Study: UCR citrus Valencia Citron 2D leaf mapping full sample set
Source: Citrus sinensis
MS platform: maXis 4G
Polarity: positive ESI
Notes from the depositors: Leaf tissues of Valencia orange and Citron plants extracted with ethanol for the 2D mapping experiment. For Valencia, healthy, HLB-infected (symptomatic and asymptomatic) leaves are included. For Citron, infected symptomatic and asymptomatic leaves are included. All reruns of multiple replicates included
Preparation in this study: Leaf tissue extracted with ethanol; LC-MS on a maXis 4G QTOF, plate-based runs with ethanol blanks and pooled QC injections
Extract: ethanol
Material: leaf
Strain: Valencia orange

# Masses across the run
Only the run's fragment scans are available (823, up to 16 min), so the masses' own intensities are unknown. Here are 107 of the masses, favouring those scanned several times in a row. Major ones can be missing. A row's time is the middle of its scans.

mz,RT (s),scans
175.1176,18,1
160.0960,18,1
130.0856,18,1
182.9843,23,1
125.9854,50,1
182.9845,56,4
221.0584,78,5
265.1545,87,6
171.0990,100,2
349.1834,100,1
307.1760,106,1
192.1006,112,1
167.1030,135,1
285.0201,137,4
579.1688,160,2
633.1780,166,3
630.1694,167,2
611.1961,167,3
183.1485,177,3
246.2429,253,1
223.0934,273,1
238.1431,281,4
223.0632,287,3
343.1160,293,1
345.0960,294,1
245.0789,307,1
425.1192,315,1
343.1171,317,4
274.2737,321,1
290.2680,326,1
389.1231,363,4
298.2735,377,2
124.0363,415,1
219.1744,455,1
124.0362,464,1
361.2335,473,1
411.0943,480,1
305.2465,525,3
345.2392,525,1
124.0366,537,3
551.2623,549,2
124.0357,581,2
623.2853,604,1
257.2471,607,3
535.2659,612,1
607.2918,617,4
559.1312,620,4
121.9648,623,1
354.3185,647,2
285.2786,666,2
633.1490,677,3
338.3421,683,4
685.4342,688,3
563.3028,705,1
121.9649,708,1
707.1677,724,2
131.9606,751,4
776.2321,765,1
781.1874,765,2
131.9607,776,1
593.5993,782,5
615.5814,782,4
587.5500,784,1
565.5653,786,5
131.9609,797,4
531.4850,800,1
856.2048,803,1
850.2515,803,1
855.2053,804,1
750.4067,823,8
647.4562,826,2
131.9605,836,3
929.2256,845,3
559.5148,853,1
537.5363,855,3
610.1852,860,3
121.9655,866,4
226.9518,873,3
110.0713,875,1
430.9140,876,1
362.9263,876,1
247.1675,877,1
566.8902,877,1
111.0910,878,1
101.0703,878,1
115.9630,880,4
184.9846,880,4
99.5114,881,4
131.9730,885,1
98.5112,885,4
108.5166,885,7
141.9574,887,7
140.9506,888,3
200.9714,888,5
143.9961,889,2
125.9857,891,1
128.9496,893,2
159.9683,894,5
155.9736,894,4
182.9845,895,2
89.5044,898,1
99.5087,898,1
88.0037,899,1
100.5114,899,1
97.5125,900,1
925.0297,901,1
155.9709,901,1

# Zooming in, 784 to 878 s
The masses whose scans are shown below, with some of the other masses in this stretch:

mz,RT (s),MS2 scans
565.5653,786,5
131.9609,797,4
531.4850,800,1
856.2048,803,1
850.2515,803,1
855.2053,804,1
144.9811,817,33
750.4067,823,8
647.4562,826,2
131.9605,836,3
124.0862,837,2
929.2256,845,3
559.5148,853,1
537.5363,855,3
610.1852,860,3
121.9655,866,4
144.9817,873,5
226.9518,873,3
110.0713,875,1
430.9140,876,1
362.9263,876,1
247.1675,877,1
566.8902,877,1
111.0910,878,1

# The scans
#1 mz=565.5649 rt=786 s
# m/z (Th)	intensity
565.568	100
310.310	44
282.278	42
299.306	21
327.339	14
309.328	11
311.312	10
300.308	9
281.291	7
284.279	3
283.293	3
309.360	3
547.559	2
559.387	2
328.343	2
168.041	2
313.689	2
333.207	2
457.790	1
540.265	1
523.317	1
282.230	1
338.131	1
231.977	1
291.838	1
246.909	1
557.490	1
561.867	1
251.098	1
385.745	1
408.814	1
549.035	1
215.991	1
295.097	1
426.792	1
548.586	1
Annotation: Likely N-[2-(hexadecanoylamino)ethyl]octadecanamide, CCCCCCCCCCCCCCCCCC(=O)NCCNC(=O)CCCCCCCCCCCCCCC or a close isomer (C36H72N2O2, [M+H]+).
Fragment ions:
- 565.568 = C36H73N2O2+ (precursor)
- 327.339 = C20H43N2O+
- 310.310 = C20H40NO+
- 309.328 = C20H41N2+
- 299.306 = C18H39N2O+
- 282.278 = C18H36NO+

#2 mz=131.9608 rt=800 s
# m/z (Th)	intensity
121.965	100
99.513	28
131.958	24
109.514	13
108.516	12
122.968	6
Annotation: Likely inorganic or metal-containing ion. A better scan would help confirm this.

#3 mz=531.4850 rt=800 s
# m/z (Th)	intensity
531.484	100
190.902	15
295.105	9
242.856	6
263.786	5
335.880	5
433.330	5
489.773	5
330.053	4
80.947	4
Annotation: Ion formula C32H64N2NaO2+; adduct and structure open. This ion alone may not settle the call.

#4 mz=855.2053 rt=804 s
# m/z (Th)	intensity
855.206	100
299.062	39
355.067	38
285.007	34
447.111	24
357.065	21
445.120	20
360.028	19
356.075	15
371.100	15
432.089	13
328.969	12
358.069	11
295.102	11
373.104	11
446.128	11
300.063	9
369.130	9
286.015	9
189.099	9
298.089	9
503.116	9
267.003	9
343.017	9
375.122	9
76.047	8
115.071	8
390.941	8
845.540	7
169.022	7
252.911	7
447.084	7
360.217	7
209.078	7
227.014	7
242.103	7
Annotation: Ion formula probably C42H40NaO18+. A better scan would help confirm this.
Fragment ions:
- 855.206 = C42H40NaO18+ (precursor)
- 371.100 = C25H16NaO2+
- 355.067 = C15H15O10+
- 299.062 = C9H15O11+
- 295.102 = C11H19O9+
- 227.014 = C7H8NaO7+
- 209.078 = C9H14NaO4+

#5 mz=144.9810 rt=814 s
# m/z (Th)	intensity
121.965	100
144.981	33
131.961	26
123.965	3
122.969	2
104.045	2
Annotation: Likely inorganic or metal-containing ion.

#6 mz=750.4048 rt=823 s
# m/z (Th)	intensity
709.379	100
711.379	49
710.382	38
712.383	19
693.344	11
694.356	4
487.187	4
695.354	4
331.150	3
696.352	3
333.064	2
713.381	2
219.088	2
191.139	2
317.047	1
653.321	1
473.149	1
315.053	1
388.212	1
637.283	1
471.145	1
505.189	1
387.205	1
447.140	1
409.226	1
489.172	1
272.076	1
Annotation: Formula candidates: C32H65NO16P+, score 0.08.

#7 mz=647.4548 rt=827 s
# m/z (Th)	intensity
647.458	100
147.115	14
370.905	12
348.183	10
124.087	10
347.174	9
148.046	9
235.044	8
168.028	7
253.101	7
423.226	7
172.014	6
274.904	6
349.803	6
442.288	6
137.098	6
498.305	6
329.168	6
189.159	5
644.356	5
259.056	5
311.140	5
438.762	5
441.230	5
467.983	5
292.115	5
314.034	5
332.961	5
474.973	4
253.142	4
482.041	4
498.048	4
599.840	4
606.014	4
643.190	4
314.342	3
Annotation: Ion formula probably C42H64O3P+. A better scan would help confirm this.

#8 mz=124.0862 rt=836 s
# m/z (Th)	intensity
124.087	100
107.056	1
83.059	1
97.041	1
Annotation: Ion formula C6H10N3+; adduct and structure open. A better scan would help confirm this.

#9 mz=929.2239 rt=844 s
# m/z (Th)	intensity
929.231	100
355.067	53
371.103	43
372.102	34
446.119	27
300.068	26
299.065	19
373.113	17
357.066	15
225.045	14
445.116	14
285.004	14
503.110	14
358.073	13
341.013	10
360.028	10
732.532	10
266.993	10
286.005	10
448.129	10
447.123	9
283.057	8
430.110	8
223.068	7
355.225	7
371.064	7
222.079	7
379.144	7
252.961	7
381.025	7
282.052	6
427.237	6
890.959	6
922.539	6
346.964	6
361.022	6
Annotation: Likely siloxane background ion. A better scan would help confirm this.

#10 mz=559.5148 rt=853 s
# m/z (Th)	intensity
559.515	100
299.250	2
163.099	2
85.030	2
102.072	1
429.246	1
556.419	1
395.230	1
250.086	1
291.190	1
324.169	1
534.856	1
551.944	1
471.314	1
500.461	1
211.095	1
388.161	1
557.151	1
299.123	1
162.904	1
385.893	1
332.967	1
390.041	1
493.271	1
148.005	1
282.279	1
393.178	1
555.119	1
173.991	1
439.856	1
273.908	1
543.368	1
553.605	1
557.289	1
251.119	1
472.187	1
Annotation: Ion formula probably C34H68N2NaO2+. This ion alone may not settle the call.

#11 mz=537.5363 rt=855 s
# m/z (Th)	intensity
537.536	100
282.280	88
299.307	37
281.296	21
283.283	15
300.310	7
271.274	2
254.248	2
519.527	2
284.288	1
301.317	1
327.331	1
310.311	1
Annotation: Tentatively N-[2-(hexadecanoylamino)ethyl]hexadecanamide, CCCCCCCCCCCCCCCC(=O)NCCNC(=O)CCCCCCCCCCCCCCC or a related isomer (C34H68N2O2, [M+H]+). Class: Fatty Acyls.
Fragment ions:
- 537.536 = C34H69N2O2+ (precursor)
- 299.307 = C18H39N2O+
- 282.280 = C18H36NO+
- 281.296 = C18H37N2+

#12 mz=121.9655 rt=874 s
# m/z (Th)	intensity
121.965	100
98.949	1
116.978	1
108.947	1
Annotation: Likely inorganic or metal-containing ion. A better scan would help confirm this.

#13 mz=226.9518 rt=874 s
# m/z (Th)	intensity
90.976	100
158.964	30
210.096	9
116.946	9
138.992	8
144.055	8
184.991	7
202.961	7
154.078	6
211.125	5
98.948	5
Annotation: Likely salt cluster ion. A better scan would help confirm this.

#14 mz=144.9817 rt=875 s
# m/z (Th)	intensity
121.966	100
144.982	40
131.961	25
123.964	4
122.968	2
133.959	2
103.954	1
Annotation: Likely inorganic or metal-containing ion.

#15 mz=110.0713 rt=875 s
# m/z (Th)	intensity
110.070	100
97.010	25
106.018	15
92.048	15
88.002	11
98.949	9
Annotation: Ion C5H8N3+, likely [M+H]+ of C5H7N3; structure open.

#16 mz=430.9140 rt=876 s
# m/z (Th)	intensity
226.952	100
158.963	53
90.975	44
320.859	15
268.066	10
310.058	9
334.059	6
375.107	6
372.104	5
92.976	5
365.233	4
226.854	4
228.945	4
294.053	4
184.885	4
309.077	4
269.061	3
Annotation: Likely salt cluster ion.

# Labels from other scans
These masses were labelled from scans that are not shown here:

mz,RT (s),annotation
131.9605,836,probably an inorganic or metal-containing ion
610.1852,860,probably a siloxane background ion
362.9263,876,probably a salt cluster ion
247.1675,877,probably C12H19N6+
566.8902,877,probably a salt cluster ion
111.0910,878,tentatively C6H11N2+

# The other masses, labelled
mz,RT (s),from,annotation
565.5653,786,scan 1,"likely N-[2-(hexadecanoylamino)ethyl]octadecanamide or an isomer, C36H72N2O2 [M+H]+, usually a lab contaminant"
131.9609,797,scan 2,probably an inorganic or metal-containing ion
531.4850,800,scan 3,probably C32H64N2NaO2+
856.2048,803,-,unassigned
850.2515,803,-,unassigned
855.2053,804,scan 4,tentatively C42H40NaO18+
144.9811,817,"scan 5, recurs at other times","probably an inorganic or metal-containing ion (perhaps background, or a peak's tail)"
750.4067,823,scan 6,unassigned
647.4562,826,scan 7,tentatively C42H64O3P+
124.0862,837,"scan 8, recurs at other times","probably C6H10N3+ (perhaps background, or a peak's tail)"
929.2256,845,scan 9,probably a siloxane background ion
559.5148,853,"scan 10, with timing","probably [M+Na]+ of the molecule that gives 537.5363 (tentatively N-[2-(hexadecanoylamino)ethyl]hexadecanamide or an isomer), usually a lab contaminant"
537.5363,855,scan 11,"tentatively N-[2-(hexadecanoylamino)ethyl]hexadecanamide or an isomer, C34H68N2O2 [M+H]+, usually a lab contaminant"
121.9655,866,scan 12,probably an inorganic or metal-containing ion
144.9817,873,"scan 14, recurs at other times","probably an inorganic or metal-containing ion (perhaps background, or a peak's tail)"
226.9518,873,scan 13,probably a salt cluster ion
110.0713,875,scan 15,probably C5H7N3 [M+H]+
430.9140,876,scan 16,probably a salt cluster ion

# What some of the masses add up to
- At 855 s, 2 masses probably come from one molecule, tentatively N-[2-(hexadecanoylamino)ethyl]hexadecanamide or an isomer (C34H68N2O2), usually a lab contaminant: 537.5363 [M+H]+ and 559.5148 [M+Na]+.